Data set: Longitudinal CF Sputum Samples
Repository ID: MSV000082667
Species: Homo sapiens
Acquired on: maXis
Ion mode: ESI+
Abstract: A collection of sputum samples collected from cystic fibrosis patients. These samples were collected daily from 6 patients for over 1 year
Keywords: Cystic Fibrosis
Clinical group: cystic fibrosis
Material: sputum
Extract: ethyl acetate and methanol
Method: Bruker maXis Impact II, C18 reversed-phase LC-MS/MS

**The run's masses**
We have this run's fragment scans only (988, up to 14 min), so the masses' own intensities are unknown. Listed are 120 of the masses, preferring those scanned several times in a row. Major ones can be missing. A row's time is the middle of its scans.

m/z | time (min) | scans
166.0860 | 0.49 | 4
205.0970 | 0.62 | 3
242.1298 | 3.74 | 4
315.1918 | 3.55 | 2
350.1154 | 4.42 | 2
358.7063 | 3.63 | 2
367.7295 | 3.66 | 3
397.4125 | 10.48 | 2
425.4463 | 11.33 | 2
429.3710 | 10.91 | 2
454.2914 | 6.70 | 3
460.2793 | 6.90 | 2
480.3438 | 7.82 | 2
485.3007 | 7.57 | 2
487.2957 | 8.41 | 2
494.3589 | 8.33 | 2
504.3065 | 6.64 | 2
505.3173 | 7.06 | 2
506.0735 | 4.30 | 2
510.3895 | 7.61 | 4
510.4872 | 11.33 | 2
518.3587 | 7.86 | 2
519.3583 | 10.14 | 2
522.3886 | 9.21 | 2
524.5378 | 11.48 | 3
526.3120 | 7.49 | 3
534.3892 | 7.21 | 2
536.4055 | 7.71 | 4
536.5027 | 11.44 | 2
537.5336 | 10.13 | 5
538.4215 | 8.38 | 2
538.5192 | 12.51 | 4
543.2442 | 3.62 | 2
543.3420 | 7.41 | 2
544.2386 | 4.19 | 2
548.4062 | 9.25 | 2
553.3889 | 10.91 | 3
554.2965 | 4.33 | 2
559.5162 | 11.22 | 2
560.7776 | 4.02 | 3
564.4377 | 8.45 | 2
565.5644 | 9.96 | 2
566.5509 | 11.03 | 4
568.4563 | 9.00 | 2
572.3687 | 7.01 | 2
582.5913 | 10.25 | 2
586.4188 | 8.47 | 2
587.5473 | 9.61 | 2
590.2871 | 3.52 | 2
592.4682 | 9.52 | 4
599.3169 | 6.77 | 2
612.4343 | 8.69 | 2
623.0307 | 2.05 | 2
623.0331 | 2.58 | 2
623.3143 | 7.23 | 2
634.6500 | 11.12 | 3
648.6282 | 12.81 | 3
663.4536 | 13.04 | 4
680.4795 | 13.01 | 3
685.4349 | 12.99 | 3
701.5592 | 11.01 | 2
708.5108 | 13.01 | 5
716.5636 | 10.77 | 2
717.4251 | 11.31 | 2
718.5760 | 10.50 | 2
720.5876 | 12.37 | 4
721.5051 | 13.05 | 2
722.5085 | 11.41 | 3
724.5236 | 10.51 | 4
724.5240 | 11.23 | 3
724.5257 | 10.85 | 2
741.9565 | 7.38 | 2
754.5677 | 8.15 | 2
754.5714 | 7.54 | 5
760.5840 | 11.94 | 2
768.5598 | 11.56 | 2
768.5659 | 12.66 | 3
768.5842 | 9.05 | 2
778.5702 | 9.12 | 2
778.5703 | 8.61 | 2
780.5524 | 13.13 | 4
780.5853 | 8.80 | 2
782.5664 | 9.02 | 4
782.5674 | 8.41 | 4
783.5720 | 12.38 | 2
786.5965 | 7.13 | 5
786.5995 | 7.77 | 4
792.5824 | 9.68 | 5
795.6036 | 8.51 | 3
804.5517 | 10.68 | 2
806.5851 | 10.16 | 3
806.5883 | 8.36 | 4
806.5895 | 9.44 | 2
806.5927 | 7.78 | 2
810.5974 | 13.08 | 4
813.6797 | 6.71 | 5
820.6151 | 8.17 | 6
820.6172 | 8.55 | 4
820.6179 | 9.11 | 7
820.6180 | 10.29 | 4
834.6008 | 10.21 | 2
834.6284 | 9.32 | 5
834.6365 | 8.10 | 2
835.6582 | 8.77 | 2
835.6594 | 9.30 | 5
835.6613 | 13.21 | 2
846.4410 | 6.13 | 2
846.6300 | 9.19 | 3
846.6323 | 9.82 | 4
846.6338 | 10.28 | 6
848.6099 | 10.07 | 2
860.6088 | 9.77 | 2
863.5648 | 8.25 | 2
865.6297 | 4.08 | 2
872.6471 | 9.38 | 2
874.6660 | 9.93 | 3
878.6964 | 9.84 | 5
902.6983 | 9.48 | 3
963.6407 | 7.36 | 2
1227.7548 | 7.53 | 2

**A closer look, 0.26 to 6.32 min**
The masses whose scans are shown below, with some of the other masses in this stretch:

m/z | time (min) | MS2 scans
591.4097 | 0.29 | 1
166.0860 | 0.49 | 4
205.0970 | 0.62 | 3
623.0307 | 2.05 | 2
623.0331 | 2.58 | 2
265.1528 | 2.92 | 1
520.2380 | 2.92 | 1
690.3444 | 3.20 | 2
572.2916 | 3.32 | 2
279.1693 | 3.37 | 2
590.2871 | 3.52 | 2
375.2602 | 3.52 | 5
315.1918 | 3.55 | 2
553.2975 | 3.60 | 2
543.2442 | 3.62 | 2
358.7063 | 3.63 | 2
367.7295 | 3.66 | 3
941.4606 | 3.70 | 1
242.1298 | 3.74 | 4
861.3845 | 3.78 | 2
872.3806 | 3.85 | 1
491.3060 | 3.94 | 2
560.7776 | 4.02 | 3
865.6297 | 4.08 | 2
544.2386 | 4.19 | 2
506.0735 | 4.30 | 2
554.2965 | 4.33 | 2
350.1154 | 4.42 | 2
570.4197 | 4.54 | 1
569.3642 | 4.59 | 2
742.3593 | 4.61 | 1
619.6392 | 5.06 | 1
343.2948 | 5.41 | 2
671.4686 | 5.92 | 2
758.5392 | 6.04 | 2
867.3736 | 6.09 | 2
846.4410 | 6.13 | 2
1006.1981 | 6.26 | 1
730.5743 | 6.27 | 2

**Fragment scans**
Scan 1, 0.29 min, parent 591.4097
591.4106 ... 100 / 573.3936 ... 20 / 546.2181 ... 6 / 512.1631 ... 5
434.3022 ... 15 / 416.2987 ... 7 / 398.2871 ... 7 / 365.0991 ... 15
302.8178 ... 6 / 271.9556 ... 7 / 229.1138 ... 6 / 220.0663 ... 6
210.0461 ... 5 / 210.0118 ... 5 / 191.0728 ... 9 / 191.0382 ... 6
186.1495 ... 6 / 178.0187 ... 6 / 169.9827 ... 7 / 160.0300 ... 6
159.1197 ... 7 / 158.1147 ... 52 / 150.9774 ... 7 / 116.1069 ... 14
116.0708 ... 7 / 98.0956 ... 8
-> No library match. Formula: undetermined. Small ions: 116.0708 C5H10NO2+, 98.0956 C6H12N+.

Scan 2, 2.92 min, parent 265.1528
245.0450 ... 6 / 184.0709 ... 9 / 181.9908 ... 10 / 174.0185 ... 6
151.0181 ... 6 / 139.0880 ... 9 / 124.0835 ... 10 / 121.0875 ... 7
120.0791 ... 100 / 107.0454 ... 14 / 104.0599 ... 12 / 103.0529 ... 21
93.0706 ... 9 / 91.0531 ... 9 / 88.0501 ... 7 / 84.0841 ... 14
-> Likely formula C14H20N2O3 ([M+H]+, ion C14H21N2O3+). A better scan would help confirm this. Confidence 0.74.
Assigned peaks: 139.0880 = C7H11N2O+ | 107.0454 = C2H7N2O3+ | 93.0706 = C7H9+
Ranked candidates for C14H20N2O3 [M+H]+: Phenylalanylvaline, CC(C)C(NC(=O)C(N)Cc1ccccc1)C(=O)O (0.13) | Valylphenylalanine, CC(C)C(N)C(=O)NC(Cc1ccccc1)C(=O)O (0.04) | other (0.83)

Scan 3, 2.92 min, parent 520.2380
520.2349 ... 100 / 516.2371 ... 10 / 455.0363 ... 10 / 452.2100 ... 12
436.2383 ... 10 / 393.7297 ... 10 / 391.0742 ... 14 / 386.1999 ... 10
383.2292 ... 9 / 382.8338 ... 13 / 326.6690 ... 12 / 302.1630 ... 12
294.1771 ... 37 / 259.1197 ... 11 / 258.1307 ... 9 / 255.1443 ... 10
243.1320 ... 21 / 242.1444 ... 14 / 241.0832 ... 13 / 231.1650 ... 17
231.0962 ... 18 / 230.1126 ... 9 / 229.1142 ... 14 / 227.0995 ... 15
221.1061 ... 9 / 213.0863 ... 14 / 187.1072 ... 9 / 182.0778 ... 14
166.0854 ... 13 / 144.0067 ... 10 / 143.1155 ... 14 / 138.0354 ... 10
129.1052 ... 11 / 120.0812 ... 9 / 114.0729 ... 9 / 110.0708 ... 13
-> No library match. Formula: undetermined. Small ions: 120.0812 C8H10N+, 110.0708 C5H8N3+.

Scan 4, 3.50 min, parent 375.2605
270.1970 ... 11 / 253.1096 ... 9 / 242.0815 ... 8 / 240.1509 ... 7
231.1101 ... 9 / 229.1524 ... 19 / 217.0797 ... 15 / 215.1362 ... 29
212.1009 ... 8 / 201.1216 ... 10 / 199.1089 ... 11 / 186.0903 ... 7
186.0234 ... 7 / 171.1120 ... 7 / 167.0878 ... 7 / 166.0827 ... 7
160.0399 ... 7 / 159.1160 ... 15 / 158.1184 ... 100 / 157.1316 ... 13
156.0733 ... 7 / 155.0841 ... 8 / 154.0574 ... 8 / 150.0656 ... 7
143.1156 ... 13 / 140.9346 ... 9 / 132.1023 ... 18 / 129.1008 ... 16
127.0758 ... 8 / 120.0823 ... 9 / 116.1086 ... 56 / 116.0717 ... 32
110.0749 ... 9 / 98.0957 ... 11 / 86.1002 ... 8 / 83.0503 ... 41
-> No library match. Formula: undetermined. Small ions: 158.1184 C8H16NO2+, 116.0717 C5H10NO2+, 98.0957 C6H12N+, 83.0503 C5H7O+.

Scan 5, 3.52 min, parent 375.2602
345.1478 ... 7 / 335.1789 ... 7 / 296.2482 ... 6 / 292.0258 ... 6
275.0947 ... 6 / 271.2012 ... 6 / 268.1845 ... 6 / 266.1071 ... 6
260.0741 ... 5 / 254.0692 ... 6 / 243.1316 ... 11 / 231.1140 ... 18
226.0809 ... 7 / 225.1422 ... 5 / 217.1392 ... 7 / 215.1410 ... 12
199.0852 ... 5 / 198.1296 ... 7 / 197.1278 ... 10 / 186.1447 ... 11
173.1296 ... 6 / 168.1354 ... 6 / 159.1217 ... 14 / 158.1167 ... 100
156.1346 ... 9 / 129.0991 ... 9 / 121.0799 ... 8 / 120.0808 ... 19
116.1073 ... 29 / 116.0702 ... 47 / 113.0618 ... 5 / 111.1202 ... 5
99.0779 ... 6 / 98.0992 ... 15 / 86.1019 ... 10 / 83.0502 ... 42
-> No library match. Formula: undetermined. Small ions: 120.0808 C8H10N+, 116.0702 C5H10NO2+, 83.0502 C5H7O+.

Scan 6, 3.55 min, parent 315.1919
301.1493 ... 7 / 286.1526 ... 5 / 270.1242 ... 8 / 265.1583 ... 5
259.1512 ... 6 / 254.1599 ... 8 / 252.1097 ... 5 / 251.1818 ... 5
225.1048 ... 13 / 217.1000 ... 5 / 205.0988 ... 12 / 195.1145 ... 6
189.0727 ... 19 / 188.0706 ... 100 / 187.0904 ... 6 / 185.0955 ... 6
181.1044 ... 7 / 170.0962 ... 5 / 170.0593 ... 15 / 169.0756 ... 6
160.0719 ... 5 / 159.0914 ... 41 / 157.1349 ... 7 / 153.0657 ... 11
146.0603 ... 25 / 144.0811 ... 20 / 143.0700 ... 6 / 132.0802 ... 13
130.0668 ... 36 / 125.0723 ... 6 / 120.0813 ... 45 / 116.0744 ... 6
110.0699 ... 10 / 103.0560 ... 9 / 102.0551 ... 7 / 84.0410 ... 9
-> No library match. Formula: undetermined. Small ions: 157.1349 C8H17N2O+, 120.0813 C8H10N+, 102.0551 C4H8NO2+.

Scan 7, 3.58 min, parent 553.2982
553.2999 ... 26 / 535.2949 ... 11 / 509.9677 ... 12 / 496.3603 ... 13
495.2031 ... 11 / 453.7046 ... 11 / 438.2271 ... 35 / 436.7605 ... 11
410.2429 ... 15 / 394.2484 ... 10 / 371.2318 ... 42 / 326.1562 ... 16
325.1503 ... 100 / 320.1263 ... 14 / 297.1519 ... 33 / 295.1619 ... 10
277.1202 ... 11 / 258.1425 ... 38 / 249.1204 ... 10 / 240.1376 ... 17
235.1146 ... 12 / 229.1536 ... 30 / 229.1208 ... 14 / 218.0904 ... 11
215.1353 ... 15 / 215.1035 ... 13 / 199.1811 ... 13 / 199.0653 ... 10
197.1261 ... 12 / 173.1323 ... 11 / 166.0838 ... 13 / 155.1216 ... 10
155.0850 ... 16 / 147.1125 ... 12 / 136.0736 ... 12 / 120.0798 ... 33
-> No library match. Formula: undetermined. Small ions: 173.1323 C13H17+, 147.1125 C6H15N2O2+.

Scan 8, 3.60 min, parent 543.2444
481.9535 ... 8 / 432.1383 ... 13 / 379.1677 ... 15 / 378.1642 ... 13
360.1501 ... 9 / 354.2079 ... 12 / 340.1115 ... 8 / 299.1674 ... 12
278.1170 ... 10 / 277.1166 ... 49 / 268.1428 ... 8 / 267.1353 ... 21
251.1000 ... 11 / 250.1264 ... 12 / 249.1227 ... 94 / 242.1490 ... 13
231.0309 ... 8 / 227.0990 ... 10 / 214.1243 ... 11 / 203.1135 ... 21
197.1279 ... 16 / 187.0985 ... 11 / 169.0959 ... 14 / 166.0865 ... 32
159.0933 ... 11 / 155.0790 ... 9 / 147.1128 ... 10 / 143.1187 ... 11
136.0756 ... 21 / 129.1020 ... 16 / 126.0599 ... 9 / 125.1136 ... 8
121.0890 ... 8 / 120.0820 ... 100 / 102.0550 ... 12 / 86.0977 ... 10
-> Best ion formula, uncertain: C27H35N4O8+. Confidence 0.61.
Assigned peaks: 432.1383 = C20H22N3O8+ | 379.1677 = C22H23N2O4+ | 378.1642 = C18H24N3O6+ | 354.2079 = C22H28NO3+ | 267.1353 = C13H19N2O4+ | 251.1000 = C7H15N4O6+ | 249.1227 = C13H17N2O3+ | 242.1490 = C11H20N3O3+ | 227.0990 = C5H15N4O6+ | 214.1243 = C14H16NO+ | 203.1135 = C7H15N4O3+ | 197.1279 = C10H17N2O2+ | 187.0985 = C10H11N4+ | 166.0865 = C9H12NO2+ | 147.1128 = C6H15N2O2+ | 143.1187 = C7H15N2O+ | 136.0756 = C8H10NO+ | 129.1020 = C6H13N2O+ | 120.0820 = C8H10N+ | 102.0550 = C4H8NO2+

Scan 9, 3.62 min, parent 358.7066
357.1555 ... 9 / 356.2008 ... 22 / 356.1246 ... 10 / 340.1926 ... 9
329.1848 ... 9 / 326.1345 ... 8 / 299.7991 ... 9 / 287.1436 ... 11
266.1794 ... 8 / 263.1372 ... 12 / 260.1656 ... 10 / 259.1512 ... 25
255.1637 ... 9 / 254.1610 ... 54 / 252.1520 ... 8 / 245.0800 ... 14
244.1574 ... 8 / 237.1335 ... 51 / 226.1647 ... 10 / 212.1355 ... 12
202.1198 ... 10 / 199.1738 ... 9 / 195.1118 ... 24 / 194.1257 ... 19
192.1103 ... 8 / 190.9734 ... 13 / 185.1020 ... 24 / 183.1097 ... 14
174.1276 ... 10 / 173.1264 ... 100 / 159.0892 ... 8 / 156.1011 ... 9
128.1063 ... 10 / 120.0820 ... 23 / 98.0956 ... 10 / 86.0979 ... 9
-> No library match. Formula: undetermined. Small ions: 120.0820 C8H10N+, 98.0956 C6H12N+.

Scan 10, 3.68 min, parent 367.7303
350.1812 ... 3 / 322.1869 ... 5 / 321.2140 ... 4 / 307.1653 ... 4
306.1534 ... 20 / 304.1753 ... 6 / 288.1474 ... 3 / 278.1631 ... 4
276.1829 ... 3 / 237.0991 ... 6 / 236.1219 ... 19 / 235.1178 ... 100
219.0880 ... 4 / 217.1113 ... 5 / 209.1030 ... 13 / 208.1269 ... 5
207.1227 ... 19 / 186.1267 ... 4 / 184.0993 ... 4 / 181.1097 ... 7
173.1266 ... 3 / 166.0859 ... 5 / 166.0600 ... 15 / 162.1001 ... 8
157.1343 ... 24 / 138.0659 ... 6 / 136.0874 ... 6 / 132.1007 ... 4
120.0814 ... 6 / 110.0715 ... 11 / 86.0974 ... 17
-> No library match. Formula: undetermined. Small ions: 157.1343 C8H17N2O+, 138.0659 C6H8N3O+, 120.0814 C8H10N+, 86.0974 C5H12N+.

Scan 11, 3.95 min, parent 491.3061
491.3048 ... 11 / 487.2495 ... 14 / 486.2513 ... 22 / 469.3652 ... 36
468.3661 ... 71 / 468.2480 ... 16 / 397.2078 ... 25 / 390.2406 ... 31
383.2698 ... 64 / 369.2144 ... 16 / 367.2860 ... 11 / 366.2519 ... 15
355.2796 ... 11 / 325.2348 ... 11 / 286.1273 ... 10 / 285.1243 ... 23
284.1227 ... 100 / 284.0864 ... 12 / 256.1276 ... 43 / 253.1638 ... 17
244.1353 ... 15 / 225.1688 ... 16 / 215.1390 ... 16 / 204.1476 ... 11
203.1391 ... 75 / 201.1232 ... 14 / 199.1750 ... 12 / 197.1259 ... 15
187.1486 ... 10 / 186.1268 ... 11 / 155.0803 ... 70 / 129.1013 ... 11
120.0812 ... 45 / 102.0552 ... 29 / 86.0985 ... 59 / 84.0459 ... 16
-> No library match. Formula: undetermined. Small ions: 120.0812 C8H10N+, 102.0552 C4H8NO2+.

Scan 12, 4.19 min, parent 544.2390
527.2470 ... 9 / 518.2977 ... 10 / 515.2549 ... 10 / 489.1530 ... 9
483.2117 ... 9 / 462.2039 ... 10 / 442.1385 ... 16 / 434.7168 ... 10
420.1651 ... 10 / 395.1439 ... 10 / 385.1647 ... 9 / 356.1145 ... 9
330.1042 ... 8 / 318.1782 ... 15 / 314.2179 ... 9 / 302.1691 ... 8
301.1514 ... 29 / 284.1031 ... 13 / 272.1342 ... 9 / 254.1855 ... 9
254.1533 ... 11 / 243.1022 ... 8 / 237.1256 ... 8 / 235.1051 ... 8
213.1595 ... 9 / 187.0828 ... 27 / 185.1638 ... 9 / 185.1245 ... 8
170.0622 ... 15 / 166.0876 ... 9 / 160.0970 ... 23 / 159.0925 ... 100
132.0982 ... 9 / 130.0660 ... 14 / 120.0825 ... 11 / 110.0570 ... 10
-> Likely formula C26H33N5O8 ([M+H]+, ion C26H34N5O8+). A better scan would help confirm this. Confidence 0.70.
Assigned peaks: 442.1385 = C20H20N5O7+ | 420.1651 = C21H26NO8+ | 395.1439 = C18H23N2O8+ | 356.1145 = C19H18NO6+ | 330.1042 = C11H16N5O7+ | 318.1782 = C12H24N5O5+ | 314.2179 = C14H28N5O3+ | 302.1691 = C8H24N5O7+ | 301.1514 = C12H21N4O5+ | 284.1031 = C15H14N3O3+ | 254.1855 = C13H24N3O2+ | 243.1022 = C15H15O3+ | 235.1051 = C7H15N4O5+ | 213.1595 = C11H21N2O2+ | 187.0828 = C6H11N4O3+ | 166.0876 = C9H12NO2+ | 159.0925 = C10H11N2+ | 130.0660 = C9H8N+

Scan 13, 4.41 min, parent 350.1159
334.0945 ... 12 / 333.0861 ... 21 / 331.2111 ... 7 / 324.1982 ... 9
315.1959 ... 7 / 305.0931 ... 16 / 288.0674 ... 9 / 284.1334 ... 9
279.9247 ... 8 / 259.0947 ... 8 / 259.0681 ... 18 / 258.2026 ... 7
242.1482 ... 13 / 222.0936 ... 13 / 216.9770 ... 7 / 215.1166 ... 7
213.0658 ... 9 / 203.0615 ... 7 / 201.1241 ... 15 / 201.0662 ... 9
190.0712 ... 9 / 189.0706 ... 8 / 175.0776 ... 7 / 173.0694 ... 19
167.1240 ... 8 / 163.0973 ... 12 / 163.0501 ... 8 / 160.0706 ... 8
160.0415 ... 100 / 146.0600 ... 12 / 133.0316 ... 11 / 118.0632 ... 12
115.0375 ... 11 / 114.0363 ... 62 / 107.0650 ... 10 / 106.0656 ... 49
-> The ion is C16H20N3O4S+. Confidence 1.00.
Assigned peaks: 259.0681 = C14H13NO2S+• | 222.0936 = C12H16NOS+ | 213.0658 = C12H9N2O2+ | 201.0662 = C11H9N2O2+ | 163.0973 = C7H15O4+ | 163.0501 = C8H7N2O2+ | 146.0600 = C9H8NO+ | 133.0316 = C5H9O2S+ | 114.0363 = C5H8NS+ | 107.0650 = C3H11N2S+ | 106.0656 = C7H8N+

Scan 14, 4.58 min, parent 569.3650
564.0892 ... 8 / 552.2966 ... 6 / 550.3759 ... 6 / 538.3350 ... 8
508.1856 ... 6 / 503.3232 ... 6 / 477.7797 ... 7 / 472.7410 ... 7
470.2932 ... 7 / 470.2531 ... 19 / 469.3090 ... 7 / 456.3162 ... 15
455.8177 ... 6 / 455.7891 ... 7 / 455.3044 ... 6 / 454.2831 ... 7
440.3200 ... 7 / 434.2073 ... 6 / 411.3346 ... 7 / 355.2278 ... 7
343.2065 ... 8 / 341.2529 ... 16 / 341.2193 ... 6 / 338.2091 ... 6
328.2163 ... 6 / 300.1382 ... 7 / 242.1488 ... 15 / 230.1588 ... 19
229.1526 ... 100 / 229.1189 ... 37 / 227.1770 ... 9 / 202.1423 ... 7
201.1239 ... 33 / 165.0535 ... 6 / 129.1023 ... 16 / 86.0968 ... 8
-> Best ion formula, uncertain: C27H49N6O7+. A better scan would help confirm this. Confidence 0.80.
Assigned peaks: 456.3162 = C22H42N5O5+ | 411.3346 = C22H43N4O3+ | 341.2529 = C12H33N6O5+ | 341.2193 = C16H29N4O4+ | 338.2091 = C17H28N3O4+ | 300.1382 = C21H18NO+ | 227.1770 = C12H23N2O2+ | 201.1239 = C9H17N2O3+ | 129.1023 = C6H13N2O+ | 86.0968 = C5H12N+

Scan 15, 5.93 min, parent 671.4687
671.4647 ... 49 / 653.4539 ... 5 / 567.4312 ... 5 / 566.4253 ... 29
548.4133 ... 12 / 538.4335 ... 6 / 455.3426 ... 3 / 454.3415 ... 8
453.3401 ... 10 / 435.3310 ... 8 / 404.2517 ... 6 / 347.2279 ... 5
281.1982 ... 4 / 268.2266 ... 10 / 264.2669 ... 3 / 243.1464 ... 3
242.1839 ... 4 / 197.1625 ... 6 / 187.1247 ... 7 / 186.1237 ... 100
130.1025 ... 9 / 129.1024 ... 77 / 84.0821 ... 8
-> Likely formula C33H62N6O8 ([M+H]+, ion C33H63N6O8+). Confidence 0.80.
Assigned peaks: 671.4647 = C33H63N6O8+ (precursor) | 548.4133 = C29H58NO8+ | 404.2517 = C17H34N5O6+ | 347.2279 = C15H31N4O5+ | 268.2266 = C16H30NO2+ | 186.1237 = C8H16N3O2+ | 129.1024 = C6H13N2O+

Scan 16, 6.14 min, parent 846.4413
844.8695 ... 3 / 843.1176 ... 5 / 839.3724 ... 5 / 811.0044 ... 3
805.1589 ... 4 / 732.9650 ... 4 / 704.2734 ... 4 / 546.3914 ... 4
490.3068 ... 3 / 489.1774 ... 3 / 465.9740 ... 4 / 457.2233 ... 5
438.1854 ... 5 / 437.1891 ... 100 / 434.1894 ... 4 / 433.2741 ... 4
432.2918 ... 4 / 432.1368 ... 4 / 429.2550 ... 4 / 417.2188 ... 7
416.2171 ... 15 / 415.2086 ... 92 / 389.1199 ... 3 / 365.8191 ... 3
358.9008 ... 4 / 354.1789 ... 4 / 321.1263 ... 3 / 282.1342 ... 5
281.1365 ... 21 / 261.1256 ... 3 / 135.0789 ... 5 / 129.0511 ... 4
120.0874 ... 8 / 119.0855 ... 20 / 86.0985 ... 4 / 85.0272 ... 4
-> Best ion formula, uncertain: C48H64NO12+. Another ion of the same compound would help confirm this. Confidence 0.52.
Assigned peaks: 457.2233 = C26H33O7+ | 438.1854 = C32H24NO+ | 437.1891 = C33H25O+ | 434.1894 = C33H24N+ | 433.2741 = C29H37O3+ | 432.2918 = C29H38NO2+ | 416.2171 = C31H28O+• | 415.2086 = C31H27O+ | 282.1342 = C14H20NO5+ | 119.0855 = C9H11+

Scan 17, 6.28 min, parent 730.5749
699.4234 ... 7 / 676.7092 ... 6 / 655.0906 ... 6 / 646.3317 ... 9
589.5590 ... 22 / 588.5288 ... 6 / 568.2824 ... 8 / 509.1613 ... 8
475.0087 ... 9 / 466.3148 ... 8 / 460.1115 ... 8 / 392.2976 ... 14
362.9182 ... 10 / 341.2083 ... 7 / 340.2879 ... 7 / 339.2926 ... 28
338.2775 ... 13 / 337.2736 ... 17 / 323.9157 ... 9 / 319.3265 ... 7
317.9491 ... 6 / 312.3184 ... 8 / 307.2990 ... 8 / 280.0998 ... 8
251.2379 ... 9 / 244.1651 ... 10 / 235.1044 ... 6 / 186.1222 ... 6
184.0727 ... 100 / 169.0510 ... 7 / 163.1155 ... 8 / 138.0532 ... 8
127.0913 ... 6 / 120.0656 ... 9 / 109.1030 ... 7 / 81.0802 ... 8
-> Best ion formula, uncertain: C41H81NO7P+. Confidence 0.58. Likely class: Glycerophospholipids.
Assigned peaks: 589.5590 = C39H73O3+ | 392.2976 = C27H38NO+ | 341.2083 = C15H34O6P+ | 339.2926 = C24H37N+• | 337.2736 = C21H37O3+ | 307.2990 = C21H39O+ | 251.2379 = C17H31O+ | 169.0510 = C8H9O4+ | 120.0656 = C4H10NO3+

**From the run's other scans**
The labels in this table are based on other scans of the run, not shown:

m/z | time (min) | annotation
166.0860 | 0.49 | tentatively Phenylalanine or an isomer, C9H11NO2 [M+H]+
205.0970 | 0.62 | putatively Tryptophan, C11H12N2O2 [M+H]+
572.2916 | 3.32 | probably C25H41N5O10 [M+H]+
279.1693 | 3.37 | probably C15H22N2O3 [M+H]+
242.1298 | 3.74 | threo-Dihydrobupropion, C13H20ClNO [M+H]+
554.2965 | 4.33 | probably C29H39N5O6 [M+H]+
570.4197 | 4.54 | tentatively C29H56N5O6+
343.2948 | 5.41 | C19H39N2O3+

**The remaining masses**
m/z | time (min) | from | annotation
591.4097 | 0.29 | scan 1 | unknown
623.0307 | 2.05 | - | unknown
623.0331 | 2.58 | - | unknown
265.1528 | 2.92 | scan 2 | probably C14H20N2O3 [M+H]+
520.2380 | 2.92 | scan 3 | unknown
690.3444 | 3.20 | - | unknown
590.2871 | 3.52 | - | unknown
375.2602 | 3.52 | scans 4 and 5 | unknown
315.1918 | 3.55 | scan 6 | unknown
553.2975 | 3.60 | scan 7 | unknown
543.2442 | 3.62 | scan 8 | tentatively C27H35N4O8+
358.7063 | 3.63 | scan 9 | unknown
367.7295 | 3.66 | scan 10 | unknown
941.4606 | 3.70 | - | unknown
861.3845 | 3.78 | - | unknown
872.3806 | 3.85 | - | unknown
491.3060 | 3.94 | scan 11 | unknown
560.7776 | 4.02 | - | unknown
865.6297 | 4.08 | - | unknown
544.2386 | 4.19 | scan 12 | probably C26H33N5O8 [M+H]+
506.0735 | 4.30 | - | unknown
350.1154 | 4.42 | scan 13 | C16H20N3O4S+
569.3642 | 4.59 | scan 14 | tentatively C27H49N6O7+
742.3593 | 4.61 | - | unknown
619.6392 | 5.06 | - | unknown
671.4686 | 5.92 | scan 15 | probably C33H62N6O8 [M+H]+
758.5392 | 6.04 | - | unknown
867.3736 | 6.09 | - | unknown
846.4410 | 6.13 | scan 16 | tentatively C48H64NO12+
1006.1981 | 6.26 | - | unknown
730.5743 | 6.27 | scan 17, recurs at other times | tentatively C41H81NO7P+ (perhaps background, or a peak's tail)